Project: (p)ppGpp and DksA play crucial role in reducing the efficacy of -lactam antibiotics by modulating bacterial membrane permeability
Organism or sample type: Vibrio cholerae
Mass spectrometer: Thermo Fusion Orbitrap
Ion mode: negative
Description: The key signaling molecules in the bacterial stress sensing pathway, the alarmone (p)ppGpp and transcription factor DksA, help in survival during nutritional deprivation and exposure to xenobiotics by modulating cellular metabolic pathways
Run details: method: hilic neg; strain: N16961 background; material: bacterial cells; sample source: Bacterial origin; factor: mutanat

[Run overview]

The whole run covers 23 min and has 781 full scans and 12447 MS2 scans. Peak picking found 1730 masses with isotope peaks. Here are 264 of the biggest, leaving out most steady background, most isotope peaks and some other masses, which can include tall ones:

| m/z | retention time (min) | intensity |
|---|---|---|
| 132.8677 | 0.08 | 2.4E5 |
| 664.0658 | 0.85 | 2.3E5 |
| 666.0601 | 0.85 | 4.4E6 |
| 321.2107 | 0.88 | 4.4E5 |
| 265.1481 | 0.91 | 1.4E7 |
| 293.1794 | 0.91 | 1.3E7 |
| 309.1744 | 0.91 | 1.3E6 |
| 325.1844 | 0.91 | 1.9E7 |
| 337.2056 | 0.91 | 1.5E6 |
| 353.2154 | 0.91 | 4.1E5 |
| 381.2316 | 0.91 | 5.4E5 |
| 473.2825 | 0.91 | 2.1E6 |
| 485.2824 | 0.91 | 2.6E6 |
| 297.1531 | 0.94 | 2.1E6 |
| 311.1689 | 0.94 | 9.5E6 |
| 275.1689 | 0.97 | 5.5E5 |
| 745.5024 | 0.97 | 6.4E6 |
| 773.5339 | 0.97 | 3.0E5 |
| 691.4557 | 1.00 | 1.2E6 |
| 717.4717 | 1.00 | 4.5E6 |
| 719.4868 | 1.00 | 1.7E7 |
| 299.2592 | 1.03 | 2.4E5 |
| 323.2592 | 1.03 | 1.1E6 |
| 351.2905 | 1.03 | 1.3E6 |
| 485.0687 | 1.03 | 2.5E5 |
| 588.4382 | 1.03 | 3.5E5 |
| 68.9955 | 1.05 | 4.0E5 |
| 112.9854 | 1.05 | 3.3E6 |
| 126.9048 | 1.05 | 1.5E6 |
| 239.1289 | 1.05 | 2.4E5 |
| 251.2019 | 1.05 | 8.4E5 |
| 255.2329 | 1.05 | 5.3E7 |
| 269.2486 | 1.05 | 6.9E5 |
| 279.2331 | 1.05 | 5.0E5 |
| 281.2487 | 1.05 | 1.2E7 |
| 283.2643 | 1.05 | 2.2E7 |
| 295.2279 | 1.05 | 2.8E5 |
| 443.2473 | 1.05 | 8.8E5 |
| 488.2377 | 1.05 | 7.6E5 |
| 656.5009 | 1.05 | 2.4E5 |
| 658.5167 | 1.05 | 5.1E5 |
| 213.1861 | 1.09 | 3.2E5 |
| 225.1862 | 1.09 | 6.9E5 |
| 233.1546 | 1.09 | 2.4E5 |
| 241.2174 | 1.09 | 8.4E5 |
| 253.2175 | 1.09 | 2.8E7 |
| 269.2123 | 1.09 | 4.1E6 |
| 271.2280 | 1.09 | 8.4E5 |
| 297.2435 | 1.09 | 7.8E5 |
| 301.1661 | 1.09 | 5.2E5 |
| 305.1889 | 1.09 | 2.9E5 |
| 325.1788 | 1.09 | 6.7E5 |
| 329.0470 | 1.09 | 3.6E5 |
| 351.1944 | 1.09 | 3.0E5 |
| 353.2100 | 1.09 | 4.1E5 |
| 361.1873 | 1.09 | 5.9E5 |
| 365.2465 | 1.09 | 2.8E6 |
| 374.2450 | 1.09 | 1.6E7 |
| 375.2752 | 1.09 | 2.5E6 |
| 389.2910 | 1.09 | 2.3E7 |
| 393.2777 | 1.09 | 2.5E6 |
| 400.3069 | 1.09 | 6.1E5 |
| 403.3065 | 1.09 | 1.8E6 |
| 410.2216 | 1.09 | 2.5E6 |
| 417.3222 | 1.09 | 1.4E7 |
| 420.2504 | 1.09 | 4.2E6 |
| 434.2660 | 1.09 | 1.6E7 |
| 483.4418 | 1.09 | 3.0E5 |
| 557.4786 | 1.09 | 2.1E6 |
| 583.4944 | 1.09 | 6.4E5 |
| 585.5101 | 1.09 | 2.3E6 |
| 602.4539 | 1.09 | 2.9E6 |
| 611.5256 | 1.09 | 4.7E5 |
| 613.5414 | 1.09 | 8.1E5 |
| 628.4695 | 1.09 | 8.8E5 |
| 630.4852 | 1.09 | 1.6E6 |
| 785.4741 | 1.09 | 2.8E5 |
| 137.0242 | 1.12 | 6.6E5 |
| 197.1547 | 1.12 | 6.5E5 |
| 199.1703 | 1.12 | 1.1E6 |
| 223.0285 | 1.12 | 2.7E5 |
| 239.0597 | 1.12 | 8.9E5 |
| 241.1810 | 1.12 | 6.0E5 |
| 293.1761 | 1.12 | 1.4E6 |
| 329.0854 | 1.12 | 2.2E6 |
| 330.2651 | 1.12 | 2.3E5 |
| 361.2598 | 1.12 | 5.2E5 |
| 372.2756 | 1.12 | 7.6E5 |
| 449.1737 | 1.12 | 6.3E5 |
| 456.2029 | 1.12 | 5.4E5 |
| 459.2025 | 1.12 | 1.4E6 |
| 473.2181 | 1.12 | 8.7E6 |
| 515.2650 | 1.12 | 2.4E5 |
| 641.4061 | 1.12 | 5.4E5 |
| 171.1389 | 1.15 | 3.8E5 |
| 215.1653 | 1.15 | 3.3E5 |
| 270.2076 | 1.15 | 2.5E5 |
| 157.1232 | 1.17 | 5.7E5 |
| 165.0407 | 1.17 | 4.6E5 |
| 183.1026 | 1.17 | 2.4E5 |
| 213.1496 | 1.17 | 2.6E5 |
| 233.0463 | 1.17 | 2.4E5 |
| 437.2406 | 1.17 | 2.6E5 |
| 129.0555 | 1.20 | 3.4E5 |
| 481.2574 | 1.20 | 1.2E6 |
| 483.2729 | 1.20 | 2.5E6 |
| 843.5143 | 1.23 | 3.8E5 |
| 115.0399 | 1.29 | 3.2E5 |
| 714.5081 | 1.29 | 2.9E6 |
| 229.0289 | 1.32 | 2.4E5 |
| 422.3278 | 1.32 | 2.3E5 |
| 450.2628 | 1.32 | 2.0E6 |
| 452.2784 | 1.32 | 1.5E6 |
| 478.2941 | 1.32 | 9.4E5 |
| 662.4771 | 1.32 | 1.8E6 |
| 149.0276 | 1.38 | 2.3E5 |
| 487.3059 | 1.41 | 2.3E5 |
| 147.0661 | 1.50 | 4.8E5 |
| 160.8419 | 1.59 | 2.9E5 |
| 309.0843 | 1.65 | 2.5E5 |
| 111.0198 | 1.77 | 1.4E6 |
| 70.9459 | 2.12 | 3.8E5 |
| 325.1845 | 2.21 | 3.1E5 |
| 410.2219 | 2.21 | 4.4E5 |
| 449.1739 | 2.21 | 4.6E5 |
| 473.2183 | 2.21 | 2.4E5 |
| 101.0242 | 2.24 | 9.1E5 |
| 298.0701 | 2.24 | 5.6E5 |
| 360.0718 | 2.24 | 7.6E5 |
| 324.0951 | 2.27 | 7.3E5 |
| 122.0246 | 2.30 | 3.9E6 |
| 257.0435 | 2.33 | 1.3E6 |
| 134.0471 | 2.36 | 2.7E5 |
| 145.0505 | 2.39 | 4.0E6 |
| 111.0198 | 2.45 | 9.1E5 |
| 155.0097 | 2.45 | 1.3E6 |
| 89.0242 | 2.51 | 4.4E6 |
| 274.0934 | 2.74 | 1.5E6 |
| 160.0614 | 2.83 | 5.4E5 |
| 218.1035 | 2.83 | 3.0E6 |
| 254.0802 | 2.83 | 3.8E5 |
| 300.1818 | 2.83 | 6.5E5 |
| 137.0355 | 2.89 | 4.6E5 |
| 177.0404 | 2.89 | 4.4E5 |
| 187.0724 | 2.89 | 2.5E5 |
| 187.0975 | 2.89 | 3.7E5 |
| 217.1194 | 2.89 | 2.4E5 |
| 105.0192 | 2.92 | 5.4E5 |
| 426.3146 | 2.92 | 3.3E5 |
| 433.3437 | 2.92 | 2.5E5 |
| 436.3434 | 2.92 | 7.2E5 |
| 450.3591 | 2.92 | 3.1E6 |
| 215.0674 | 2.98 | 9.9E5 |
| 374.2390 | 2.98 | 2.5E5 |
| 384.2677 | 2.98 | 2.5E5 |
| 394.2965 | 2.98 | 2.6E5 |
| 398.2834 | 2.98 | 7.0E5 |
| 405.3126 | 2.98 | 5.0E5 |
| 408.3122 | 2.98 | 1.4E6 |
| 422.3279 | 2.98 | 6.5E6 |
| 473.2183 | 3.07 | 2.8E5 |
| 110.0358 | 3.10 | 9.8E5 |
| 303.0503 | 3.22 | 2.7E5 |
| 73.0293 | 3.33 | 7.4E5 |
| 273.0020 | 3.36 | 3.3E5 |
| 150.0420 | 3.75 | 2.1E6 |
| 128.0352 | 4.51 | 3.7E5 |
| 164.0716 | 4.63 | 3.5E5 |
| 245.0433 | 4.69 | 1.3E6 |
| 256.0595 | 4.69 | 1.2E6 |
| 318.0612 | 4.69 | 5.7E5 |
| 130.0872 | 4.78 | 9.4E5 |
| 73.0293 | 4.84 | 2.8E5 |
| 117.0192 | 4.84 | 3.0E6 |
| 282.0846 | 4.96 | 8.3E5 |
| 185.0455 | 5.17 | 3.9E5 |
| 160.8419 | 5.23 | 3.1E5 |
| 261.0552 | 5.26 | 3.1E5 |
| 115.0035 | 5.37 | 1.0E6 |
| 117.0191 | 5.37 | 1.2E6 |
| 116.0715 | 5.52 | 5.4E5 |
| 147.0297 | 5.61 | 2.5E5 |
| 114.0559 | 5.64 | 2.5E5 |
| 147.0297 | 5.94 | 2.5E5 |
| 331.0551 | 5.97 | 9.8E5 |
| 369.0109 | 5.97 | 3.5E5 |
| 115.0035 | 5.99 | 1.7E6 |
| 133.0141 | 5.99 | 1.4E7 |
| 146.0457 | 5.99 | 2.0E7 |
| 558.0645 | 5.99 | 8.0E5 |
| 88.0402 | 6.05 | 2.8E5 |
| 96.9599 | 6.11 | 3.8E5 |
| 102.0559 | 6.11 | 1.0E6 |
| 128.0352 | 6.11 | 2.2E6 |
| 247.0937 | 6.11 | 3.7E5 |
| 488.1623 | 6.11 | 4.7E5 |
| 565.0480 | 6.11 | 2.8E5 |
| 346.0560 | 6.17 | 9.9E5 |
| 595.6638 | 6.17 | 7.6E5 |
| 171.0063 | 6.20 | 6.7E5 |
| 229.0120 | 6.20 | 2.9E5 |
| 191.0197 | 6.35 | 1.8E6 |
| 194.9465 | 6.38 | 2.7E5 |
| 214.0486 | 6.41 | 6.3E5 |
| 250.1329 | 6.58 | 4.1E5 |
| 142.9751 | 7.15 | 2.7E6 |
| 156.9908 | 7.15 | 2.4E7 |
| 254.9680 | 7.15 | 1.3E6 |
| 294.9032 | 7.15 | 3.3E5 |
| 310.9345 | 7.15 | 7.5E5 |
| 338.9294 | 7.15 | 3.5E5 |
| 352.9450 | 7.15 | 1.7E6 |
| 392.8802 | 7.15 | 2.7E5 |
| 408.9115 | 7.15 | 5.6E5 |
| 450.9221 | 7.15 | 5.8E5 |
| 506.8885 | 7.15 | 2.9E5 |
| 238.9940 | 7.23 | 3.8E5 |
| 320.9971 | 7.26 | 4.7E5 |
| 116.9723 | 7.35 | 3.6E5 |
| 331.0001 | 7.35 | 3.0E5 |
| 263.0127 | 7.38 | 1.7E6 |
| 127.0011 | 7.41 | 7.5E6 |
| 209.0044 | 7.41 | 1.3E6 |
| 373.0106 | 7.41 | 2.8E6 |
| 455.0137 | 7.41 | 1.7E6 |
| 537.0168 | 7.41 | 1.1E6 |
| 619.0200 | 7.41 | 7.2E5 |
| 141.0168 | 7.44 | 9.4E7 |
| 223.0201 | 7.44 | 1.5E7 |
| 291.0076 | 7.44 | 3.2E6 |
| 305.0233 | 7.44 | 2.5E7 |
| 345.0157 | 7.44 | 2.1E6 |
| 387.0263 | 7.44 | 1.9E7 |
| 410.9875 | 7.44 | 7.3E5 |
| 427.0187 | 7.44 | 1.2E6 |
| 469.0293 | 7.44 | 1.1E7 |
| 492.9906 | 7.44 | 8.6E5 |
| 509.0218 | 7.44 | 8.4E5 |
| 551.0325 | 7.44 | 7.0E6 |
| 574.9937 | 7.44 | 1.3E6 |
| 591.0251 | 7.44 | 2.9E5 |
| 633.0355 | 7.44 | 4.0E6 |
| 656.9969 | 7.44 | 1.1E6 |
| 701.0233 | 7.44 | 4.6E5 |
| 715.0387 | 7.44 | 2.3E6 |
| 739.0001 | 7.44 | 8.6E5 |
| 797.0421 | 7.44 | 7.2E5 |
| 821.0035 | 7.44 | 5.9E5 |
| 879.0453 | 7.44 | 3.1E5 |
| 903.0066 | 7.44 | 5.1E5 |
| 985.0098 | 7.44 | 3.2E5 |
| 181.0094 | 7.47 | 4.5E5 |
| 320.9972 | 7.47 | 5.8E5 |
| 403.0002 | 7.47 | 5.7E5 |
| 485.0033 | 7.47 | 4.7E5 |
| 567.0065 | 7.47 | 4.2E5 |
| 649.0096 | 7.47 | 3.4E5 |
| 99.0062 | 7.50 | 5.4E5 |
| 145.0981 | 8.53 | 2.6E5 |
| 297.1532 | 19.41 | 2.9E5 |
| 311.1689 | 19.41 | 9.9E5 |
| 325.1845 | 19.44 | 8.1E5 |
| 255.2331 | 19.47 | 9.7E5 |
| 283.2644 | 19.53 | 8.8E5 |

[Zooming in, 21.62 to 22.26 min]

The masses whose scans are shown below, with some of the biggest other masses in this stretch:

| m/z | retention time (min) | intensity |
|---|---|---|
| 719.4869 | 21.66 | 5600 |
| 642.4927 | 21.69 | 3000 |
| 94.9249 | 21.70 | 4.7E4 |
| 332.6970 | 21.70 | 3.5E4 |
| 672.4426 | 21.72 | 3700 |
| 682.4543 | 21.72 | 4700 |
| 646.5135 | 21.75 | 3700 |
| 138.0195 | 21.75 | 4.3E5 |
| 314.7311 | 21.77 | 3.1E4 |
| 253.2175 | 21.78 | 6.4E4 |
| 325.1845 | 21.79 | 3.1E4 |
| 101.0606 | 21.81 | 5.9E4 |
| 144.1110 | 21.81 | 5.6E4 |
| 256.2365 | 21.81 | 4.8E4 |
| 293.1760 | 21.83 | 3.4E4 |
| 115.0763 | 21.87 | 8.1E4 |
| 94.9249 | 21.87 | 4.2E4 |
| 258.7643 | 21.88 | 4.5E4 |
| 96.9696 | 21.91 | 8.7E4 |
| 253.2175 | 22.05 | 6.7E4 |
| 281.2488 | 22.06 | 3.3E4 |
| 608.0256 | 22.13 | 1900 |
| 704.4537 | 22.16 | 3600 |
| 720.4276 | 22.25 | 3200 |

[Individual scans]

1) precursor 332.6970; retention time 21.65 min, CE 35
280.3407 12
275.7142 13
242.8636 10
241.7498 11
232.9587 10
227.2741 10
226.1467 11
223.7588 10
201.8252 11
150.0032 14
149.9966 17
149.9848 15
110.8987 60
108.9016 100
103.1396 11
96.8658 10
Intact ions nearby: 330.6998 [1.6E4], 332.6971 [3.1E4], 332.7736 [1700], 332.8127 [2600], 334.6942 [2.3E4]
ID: Reads as inorganic or metal-containing ion.

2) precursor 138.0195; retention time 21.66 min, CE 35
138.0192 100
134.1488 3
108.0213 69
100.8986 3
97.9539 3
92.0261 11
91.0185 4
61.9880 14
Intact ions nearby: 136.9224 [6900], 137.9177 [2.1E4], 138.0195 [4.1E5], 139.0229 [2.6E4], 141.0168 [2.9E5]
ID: Ion formula C6H4NO3-; adduct and structure open.

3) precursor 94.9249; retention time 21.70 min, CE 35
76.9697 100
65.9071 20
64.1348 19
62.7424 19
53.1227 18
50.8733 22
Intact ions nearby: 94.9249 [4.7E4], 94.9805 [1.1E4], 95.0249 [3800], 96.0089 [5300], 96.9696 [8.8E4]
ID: Reads as inorganic or metal-containing ion.

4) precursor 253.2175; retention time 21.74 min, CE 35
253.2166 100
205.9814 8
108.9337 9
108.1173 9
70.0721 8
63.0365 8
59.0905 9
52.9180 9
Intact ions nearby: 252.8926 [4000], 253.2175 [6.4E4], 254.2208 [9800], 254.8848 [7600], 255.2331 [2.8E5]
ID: Tentative composition C16H29O2-.

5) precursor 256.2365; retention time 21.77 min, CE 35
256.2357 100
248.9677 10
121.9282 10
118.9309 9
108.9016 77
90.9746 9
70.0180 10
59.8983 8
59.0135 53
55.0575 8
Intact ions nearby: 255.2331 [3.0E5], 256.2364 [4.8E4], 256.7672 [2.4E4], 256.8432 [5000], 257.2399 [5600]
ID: Ion formula C16H31O2-; adduct and structure open. The selected precursor is its M+1 isotope peak.

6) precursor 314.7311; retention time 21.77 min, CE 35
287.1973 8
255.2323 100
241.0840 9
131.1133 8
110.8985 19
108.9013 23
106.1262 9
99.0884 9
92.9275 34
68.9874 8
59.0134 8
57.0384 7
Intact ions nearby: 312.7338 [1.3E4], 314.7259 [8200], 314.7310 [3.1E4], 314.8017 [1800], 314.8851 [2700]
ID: Reads as inorganic or metal-containing ion.

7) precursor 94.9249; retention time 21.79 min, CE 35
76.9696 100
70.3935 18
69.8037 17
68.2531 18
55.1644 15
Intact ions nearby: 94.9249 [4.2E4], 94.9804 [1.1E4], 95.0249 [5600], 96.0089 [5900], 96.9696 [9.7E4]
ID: Reads as inorganic or metal-containing ion. A better scan would help confirm this.

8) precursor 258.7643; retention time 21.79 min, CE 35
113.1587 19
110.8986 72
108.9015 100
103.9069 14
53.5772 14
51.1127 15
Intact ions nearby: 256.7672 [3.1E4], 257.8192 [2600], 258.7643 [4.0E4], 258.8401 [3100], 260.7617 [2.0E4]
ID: Reads as inorganic or metal-containing ion. A better scan would help confirm this.

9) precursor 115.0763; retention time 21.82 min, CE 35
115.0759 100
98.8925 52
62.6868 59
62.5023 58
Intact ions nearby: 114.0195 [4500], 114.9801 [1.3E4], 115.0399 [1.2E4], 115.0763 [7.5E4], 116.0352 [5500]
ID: Tentative composition C6H11O2-. A better scan would help confirm this. Much of the strong signal is not assigned to this ion.

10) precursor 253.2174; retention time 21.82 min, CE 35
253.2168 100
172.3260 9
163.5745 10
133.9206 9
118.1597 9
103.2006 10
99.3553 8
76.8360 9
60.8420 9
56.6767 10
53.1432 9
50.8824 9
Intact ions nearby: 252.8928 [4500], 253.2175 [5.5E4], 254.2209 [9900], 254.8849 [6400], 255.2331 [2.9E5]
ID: Tentative composition C16H29O2-. A better scan would help confirm this.

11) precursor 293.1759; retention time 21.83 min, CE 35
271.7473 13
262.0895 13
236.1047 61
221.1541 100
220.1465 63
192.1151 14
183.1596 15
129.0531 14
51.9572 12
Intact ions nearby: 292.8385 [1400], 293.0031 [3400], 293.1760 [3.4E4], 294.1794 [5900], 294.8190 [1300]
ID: Candidate ion formulas, none certain: C17H25O4-, score 0.87. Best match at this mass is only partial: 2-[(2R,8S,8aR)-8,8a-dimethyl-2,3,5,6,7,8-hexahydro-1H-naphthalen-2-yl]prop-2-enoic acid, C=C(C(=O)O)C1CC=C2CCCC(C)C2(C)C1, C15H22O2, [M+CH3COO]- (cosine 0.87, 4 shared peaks).

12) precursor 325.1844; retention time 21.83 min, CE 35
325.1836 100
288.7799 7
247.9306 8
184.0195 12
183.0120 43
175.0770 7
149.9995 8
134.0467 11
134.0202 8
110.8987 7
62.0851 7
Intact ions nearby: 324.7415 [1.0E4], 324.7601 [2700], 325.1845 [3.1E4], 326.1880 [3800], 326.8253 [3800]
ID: Tentatively Dodecylbenzenesulfonic acid, CCCCCCCCCCCCc1ccc(S(=O)(=O)O)cc1 or a related isomer (C18H30O3S, [M-H]-).
Possible structures for C18H30O3S [M-H]- (probability):
  Dodecylbenzenesulfonic acid, CCCCCCCCCCCCc1ccc(S(=O)(=O)O)cc1 0.47
  other 0.53

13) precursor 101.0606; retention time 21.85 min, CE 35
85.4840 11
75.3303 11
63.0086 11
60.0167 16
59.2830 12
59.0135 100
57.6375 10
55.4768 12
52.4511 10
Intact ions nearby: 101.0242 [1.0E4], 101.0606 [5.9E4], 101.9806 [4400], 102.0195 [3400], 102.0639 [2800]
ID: Precursor loses C3H6 to 59.0135. C5H9O2-; most likely C5H10O2 as [M-H]-. No structure assigned. A better scan would help confirm this.

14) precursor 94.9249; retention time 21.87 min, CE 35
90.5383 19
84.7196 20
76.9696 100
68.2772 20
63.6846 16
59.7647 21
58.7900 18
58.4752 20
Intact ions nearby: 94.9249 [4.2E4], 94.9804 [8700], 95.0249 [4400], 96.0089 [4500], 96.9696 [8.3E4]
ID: Reads as inorganic or metal-containing ion. A better scan would help confirm this.

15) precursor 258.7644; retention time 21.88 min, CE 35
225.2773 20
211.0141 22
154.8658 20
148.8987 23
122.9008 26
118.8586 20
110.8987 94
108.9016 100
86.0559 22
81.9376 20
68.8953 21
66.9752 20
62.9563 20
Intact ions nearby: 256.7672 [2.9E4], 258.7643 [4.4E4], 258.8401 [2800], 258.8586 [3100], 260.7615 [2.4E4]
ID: Reads as inorganic or metal-containing ion.

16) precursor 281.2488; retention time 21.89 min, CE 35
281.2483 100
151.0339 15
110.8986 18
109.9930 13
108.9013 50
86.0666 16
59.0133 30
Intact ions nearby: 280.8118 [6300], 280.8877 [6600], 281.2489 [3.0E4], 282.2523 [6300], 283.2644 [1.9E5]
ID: Ion formula C18H33O2-; adduct and structure open. A better scan would help confirm this.

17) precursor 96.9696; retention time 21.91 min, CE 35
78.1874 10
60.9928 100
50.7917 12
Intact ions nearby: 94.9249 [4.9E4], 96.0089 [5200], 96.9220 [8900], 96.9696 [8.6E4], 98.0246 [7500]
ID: Precursor loses HCl to 60.9928. Tentative composition CH2ClO3-. A better scan would help confirm this.
Possible structures (probability):
  Carbonic acid, O=C(O)O as [M+Cl]- 0.20
  chloromethanetriol, OC(O)(O)Cl as [M-H]- 0.06
  other 0.74

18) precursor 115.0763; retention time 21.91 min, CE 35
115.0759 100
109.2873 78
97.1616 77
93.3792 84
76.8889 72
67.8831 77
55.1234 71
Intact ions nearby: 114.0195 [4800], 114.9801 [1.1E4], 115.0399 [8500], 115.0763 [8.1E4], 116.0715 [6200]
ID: Tentative composition C6H11O2-. A better scan would help confirm this. Much of the strong signal is not assigned to this ion.

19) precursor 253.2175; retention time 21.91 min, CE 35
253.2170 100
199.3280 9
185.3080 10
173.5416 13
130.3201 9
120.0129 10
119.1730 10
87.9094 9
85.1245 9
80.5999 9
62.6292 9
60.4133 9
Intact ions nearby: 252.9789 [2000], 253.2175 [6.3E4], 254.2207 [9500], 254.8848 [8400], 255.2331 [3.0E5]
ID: Tentative composition C16H29O2-. A better scan would help confirm this.

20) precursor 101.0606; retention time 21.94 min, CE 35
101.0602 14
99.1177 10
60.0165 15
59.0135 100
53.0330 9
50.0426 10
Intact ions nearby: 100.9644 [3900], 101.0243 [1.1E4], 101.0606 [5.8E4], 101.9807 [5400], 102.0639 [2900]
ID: Precursor loses C3H6 to 59.0135. Tentative composition C5H9O2-.

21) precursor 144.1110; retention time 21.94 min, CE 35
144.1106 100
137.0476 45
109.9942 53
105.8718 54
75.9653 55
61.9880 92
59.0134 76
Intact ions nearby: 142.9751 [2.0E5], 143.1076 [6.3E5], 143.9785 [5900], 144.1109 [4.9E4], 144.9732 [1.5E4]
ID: Tentative composition C8H15O2-. The selected precursor is its M+1 isotope peak.

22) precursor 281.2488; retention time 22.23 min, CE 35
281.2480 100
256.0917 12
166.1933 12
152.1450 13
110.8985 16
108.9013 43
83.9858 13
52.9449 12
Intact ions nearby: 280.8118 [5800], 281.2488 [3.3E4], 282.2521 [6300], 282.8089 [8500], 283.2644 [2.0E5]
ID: Tentative composition C18H33O2-.

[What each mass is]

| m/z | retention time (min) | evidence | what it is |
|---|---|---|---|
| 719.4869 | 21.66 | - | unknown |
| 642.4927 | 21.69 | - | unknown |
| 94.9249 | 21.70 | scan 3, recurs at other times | probably an inorganic or metal-containing ion (perhaps background, or a peak's tail) |
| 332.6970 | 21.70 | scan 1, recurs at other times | probably an inorganic or metal-containing ion (perhaps background, or a peak's tail) |
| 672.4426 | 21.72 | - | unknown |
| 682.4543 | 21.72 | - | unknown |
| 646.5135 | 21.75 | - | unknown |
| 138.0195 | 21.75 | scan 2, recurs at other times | probably C6H4NO3- (perhaps background, or a peak's tail) |
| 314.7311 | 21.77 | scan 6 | probably an inorganic or metal-containing ion |
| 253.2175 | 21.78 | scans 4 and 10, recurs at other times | tentatively C16H29O2- (perhaps background, or a peak's tail) |
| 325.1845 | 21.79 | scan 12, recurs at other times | tentatively Dodecylbenzenesulfonic acid or an isomer, C18H30O3S [M-H]-, usually a lab contaminant (perhaps background, or a peak's tail) |
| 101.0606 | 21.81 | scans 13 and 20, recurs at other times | probably C5H10O2 [M-H]- (perhaps background, or a peak's tail) |
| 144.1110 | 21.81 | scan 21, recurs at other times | perhaps an isotope peak of C8H15O2- (perhaps background, or a peak's tail) |
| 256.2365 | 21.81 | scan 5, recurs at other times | perhaps an isotope peak of C16H31O2- (perhaps background, or a peak's tail) |
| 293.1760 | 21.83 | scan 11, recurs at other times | unknown (perhaps background, or a peak's tail) |
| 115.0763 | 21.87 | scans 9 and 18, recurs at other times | tentatively C6H11O2- (the spectrum may be mixed) (perhaps background, or a peak's tail) |
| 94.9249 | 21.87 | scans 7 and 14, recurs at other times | probably an inorganic or metal-containing ion (perhaps background, or a peak's tail) |
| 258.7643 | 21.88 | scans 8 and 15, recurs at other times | probably an inorganic or metal-containing ion (perhaps background, or a peak's tail) |
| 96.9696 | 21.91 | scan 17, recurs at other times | tentatively CH2ClO3- (perhaps background, or a peak's tail) |
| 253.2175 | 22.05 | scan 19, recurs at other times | tentatively C16H29O2- (perhaps background, or a peak's tail) |
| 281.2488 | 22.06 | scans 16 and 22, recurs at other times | probably C18H33O2- (perhaps background, or a peak's tail) |
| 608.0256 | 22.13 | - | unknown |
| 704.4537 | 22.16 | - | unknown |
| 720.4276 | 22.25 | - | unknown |